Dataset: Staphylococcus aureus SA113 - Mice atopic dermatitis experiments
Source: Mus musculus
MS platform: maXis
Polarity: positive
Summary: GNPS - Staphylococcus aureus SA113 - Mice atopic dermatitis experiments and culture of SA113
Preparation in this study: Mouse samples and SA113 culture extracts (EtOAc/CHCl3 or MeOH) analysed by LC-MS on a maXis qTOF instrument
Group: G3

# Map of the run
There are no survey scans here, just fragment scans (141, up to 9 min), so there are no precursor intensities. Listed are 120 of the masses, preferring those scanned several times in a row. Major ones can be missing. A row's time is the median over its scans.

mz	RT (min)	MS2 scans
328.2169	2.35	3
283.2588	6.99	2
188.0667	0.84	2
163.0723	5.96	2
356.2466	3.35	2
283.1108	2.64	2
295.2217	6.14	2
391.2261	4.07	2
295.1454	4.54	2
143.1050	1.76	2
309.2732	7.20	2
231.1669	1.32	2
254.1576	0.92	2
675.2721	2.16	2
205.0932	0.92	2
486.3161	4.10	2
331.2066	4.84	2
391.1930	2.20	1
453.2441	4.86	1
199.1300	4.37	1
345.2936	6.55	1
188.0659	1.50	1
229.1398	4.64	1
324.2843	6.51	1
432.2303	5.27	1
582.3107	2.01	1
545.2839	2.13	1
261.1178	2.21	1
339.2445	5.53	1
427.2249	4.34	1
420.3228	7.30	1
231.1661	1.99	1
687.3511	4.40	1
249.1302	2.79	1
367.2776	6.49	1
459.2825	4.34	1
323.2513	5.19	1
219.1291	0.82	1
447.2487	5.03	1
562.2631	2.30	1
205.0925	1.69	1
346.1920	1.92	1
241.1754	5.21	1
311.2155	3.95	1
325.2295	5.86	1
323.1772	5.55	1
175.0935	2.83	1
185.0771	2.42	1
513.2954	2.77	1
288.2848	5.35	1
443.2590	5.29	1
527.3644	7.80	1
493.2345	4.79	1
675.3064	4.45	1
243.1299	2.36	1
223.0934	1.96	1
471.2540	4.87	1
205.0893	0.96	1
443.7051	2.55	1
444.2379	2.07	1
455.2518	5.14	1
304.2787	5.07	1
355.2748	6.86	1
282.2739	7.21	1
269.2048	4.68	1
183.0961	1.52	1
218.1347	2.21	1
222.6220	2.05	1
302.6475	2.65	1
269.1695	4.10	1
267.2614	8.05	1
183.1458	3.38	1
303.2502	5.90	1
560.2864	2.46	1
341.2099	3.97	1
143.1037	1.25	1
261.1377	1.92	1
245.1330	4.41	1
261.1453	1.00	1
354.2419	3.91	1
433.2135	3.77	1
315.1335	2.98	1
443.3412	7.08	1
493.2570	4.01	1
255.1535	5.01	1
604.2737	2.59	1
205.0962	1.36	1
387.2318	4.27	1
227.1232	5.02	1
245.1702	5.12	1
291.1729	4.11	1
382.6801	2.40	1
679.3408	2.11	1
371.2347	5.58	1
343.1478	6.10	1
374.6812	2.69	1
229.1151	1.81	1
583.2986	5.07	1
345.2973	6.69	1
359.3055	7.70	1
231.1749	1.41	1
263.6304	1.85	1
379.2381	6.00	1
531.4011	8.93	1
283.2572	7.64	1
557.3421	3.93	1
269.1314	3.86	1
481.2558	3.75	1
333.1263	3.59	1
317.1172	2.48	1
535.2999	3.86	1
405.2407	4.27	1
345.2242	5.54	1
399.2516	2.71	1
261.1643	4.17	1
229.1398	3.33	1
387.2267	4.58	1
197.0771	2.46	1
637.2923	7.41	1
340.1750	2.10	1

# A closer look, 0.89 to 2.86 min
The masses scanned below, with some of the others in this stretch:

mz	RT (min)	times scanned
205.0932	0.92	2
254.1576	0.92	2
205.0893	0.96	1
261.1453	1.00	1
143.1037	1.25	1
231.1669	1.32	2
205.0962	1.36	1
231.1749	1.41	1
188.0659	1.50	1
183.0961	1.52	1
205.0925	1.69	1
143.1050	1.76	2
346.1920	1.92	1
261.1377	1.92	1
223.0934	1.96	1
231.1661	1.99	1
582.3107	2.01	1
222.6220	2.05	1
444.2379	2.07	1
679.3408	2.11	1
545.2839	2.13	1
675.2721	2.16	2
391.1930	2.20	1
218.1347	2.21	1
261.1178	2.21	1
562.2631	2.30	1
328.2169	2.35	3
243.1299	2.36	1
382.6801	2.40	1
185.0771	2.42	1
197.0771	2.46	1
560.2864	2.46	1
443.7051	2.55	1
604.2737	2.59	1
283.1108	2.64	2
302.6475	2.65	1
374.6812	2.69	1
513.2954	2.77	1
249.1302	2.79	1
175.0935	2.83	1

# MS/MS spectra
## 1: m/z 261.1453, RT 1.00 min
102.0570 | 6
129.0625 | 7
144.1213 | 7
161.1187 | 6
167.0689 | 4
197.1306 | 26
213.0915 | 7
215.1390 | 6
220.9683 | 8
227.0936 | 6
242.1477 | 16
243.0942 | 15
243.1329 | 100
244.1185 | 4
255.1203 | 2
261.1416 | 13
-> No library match. Candidate ion formulas, none certain: C11H21N2O5+ 0.56. If right, neutral C11H20N2O5, [M+H]+. If C11H21N2O5+: peaks explained: 243.1329 C11H19N2O4+, 215.1390 C10H19N2O3+, 197.1306 C10H17N2O2+, 161.1187 C8H17O3+. Losses from the precursor: CH2O2 + H2O to 197.1306.

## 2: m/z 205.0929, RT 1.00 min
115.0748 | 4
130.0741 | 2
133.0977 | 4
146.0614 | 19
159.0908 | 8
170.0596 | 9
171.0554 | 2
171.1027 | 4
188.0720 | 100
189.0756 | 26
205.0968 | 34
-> C11H13N2O2+; most likely C11H12N2O2 as [M+H]+. No structure assigned.
Peak formulas, by exact mass: 146.0614 C9H8NO+ (C2H5NO lost) | 159.0908 C10H11N2+ (CH2O2 lost) | 170.0596 C11H8NO+ (H2O + NH3 lost) | 188.0720 C11H10NO2+ (NH3 lost) | 205.0968 C11H13N2O2+ (precursor)
Candidates for C11H12N2O2 [M+H]+, with the chance of each: 2-(1H-indol-3-ylmethylamino)acetic acid, O=C(O)CNCc1c[nH]c2ccccc12 (0.13) | Tryptophan, NC(Cc1c[nH]c2ccccc12)C(=O)O (0.05) | not listed (0.82)

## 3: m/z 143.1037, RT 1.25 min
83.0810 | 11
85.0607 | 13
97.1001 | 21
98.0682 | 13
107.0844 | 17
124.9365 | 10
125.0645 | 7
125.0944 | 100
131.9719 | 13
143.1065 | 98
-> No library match. Formula: undetermined. Losses from the precursor: H2O to 125.0944, 2 H2O to 107.0844, CH2O2 to 97.1001. Fragments with one fitting formula: 97.1001 C7H13+.

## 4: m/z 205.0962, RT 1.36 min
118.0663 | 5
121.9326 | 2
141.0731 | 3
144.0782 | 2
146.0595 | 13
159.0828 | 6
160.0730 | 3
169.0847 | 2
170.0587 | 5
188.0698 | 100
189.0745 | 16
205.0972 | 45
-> C11H13N2O2+; most likely C11H12N2O2 as [M+H]+. No structure assigned. A better scan would help confirm this.
Peak formulas, by exact mass: 118.0663 C8H8N+ (C3H5NO2 lost) | 146.0595 C9H8NO+ (C2H5NO lost) | 170.0587 C11H8NO+ (H2O + NH3 lost) | 188.0698 C11H10NO2+ (NH3 lost) | 205.0972 C11H13N2O2+ (precursor)
Candidates for C11H12N2O2 [M+H]+, with the chance of each: 2-(1H-indol-3-ylmethylamino)acetic acid, O=C(O)CNCc1c[nH]c2ccccc12 (0.11) | Tryptophan, NC(Cc1c[nH]c2ccccc12)C(=O)O (0.04) | not listed (0.85)

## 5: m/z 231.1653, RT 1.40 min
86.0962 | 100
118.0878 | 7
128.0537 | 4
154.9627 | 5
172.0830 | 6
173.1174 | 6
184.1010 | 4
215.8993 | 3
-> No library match. Formula: undetermined. Fragments with one fitting formula: 86.0962 C5H12N+. Possible markers: 86.0962 (leucine or isoleucine immonium).

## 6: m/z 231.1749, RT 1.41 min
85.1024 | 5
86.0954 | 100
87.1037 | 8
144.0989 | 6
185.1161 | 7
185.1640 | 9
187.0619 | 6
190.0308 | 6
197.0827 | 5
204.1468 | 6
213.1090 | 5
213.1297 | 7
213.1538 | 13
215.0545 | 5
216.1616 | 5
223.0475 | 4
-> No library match. Formula: undetermined. Fragments with one fitting formula: 85.1024 C6H13+.

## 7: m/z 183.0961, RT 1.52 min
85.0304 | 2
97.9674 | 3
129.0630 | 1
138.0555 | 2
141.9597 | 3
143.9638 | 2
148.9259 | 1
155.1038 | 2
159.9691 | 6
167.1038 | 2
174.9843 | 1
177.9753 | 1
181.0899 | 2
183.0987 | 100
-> Likely inorganic or metal-containing ion. A better scan would help confirm this.

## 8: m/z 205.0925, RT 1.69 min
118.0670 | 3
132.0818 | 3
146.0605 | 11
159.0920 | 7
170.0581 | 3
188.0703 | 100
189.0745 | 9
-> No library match. Candidate ion formulas, none certain: C9H12F3N2+ 0.17.

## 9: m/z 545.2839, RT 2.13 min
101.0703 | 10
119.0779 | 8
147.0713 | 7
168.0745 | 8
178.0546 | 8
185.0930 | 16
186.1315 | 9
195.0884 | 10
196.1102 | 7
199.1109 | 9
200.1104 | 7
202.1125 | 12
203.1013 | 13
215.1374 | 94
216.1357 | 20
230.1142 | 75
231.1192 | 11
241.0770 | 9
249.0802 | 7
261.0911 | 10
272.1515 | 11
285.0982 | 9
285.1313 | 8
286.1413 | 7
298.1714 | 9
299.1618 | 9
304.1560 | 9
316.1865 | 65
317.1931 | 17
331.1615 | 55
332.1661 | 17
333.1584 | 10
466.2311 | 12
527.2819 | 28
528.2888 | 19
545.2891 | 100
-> C23H41N6O9+; most likely C23H40N6O9 as [M+H]+. No structure assigned. A better scan would help confirm this.
Peak formulas, by exact mass: 101.0703 C4H9N2O+ | 185.0930 C8H13N2O3+ | 216.1357 C9H18N3O3+ | 230.1142 C9H16N3O4+ | 286.1413 C12H20N3O5+ | 298.1714 C9H24N5O6+ | 304.1560 C17H22NO4+ | 317.1931 C12H25N6O4+ | 331.1615 C13H23N4O6+ | 466.2311 C21H32N5O7+ | 527.2819 C23H39N6O8+ (H2O lost) | 545.2891 C23H41N6O9+ (precursor)
Candidates for C23H40N6O9 [M+H]+, with the chance of each: CC(C)C(NC(=O)C1CCCN1C(=O)C(NC(=O)C(CCC(N)=O)NC(=O)C(N)C(C)O)C(C)O)C(=O)O (in silico) (0.14) | not listed (0.86)

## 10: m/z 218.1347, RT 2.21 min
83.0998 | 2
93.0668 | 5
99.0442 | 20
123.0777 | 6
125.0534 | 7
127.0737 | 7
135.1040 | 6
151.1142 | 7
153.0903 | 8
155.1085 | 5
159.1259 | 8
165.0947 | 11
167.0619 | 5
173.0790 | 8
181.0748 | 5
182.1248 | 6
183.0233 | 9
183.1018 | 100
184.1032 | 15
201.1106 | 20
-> C10H20NO4+; most likely C10H16O4 as [M+NH4]+. No structure assigned. A better scan would help confirm this.
Peak formulas, by exact mass: 99.0442 C5H7O2+ | 153.0903 C9H13O2+ | 155.1085 C9H15O2+ (CH5NO2 lost) | 183.1018 C10H15O3+ (H2O + NH3 lost) | 201.1106 C10H17O4+ (NH3 lost)
Candidates for C10H16O4 [M+NH4]+, with the chance of each: 6,9-dioxo-decanoic acid, CC(=O)CCC(=O)CCCCC(=O)O (0.26) | 2-[1-(carboxymethyl)cyclohexyl]acetic acid, O=C(O)CC1(CC(=O)O)CCCCC1 (0.04) | not listed (0.70)

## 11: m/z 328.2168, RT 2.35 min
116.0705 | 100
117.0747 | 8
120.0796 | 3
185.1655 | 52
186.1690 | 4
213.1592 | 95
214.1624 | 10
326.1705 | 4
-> C16H30N3O4+; most likely C16H29N3O4 as [M+H]+. No structure assigned.
Peak formulas, by exact mass: 116.0705 C5H10NO2+ | 185.1655 C10H21N2O+ | 213.1592 C11H21N2O2+
Candidates for C16H29N3O4 [M+H]+, with the chance of each: Val-Leu-Pro, CC(C)CC(NC(=O)C(N)C(C)C)C(=O)N1CCCC1C(=O)O (0.29) | Val-Ile-Pro, CCC(C)C(NC(=O)C(N)C(C)C)C(=O)N1CCCC1C(=O)O (0.14) | Ile-Val-Pro, CCC(C)C(N)C(=O)NC(C(=O)N1CCCC1C(=O)O)C(C)C (0.06) | Leu-Val-Pro, CC(C)CC(N)C(=O)NC(C(=O)N1CCCC1C(=O)O)C(C)C (0.05) | not listed (0.46)

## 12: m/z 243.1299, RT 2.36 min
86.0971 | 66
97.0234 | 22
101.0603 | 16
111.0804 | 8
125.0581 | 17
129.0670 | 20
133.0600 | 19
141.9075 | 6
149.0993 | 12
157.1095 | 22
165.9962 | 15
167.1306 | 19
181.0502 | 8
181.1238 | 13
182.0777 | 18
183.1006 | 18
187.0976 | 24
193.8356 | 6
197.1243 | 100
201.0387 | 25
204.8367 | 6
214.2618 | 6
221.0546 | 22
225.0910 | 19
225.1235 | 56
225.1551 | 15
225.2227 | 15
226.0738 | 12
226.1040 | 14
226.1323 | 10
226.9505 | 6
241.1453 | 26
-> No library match. Formula: undetermined. Losses from the precursor: NH3 to 226.1040. Fragments with one fitting formula: 86.0971 C5H12N+. Possible markers: 86.0971 (leucine or isoleucine immonium).

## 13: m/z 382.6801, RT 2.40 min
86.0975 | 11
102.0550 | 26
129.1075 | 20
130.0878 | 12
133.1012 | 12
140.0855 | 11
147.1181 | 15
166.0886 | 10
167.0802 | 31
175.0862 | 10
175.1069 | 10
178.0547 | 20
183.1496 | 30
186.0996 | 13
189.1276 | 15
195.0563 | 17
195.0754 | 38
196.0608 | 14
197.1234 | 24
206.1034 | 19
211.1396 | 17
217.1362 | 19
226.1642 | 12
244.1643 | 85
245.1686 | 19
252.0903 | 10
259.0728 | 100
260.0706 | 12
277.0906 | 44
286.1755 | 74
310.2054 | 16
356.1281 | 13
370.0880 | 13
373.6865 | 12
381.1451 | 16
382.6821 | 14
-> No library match. Formula: undetermined. Fragments with one fitting formula: 130.0878 C6H12NO2+, 102.0550 C4H8NO2+, 86.0975 C5H12N+.

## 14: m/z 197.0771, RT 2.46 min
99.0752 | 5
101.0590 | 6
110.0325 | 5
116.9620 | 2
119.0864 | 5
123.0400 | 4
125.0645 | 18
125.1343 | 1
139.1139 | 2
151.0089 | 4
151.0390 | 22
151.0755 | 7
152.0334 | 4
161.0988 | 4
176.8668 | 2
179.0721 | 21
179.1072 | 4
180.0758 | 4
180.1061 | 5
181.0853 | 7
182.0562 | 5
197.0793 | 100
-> Best ion formula, uncertain: C8H14NaO4+. This spectrum alone may not be enough to confirm it.

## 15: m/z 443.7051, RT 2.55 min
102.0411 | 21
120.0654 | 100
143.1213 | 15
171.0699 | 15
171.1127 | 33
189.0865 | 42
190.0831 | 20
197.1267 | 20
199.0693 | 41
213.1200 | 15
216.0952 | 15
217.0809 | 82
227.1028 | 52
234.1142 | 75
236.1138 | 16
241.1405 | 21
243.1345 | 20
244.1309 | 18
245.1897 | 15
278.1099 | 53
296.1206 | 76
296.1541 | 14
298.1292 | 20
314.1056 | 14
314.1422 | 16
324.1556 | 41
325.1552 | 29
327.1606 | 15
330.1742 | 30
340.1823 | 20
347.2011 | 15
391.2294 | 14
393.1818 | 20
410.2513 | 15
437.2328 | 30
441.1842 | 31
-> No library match. Formula: undetermined. Fragments with one fitting formula: 120.0654 C4H10NO3+.

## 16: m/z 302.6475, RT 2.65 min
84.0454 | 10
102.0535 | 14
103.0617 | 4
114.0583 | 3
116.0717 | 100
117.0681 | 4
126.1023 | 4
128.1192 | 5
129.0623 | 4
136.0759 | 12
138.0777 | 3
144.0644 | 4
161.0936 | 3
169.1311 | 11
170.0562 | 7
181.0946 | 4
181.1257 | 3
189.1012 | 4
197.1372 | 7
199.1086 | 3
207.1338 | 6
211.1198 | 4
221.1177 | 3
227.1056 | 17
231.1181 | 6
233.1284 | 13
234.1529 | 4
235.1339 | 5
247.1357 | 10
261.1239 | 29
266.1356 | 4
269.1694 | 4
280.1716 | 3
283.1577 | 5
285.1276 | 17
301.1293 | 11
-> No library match. Formula: undetermined. Fragments with one fitting formula: 84.0454 C4H6NO+.

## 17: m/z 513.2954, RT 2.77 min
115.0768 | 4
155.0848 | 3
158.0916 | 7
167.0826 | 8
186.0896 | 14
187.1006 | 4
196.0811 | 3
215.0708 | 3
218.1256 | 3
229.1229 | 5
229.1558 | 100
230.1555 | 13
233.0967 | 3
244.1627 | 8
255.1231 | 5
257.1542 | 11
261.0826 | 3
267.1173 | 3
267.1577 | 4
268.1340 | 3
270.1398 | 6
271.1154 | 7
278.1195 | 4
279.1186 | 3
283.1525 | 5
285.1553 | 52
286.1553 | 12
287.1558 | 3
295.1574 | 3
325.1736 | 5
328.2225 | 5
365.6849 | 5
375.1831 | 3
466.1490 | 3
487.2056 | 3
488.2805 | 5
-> Best ion formula, uncertain: C23H41N6O7+. A better scan would help confirm this.
Peak formulas, by exact mass: 115.0768 C6H11O2+ | 167.0826 C8H11N2O2+ | 229.1229 C15H17O2+ | 229.1558 C11H21N2O3+ | 230.1555 C15H20NO+ | 257.1542 C17H21O2+ | 270.1398 C7H20N5O6+ | 278.1195 C18H16NO2+

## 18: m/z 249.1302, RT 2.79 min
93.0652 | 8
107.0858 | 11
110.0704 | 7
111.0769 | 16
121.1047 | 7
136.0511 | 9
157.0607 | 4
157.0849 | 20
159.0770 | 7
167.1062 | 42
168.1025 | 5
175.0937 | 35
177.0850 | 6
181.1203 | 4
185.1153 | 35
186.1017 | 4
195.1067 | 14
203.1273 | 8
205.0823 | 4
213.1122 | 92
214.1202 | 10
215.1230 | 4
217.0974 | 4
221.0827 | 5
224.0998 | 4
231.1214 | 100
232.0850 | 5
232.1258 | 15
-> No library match. Candidate ion formulas, none certain: C11H21O6+ 0.91. If right, neutral C11H20O6, [M+H]+. If C11H21O6+: assigned product ions: 231.1214 C11H19O5+, 213.1122 C11H17O4+, 203.1273 C10H19O4+, 167.1062 C10H15O2+, 157.0849 C8H13O3+, 107.0858 C8H11+. Losses from the precursor: H2O to 231.1214, 2 H2O to 213.1122, CH2O2 + H2O to 185.1153.

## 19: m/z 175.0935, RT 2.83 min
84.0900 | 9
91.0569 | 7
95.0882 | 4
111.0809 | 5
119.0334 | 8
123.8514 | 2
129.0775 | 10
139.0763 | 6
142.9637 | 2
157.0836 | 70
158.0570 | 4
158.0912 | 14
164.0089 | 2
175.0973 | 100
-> The ion is C8H15O4+. A better scan would help confirm this.

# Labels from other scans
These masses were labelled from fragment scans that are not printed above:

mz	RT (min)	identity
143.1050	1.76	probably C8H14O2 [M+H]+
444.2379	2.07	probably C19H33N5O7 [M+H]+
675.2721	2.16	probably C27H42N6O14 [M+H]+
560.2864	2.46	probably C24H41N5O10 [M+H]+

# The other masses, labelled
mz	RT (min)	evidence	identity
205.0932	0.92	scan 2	probably C11H12N2O2 [M+H]+
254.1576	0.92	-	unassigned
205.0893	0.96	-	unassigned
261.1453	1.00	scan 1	unassigned
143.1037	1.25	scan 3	unassigned
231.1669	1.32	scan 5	unassigned
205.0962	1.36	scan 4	probably C11H12N2O2 [M+H]+
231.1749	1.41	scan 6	unassigned
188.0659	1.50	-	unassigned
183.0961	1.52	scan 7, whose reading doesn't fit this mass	unassigned
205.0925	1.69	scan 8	unassigned
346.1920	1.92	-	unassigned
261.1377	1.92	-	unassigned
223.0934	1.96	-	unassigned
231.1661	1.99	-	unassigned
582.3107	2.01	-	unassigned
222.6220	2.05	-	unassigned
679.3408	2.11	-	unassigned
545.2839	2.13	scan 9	probably C23H40N6O9 [M+H]+
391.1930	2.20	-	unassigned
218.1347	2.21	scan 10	probably C10H16O4 [M+NH4]+
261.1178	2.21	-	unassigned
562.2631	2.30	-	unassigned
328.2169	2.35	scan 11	probably C16H29N3O4 [M+H]+
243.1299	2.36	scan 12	unassigned
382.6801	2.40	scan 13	unassigned
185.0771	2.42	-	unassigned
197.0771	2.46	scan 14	tentatively C8H14NaO4+
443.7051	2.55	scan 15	unassigned
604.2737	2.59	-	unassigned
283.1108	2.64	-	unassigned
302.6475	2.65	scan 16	unassigned
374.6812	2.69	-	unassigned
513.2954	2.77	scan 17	tentatively C23H41N6O7+
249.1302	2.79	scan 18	unassigned
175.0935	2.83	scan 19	probably C8H15O4+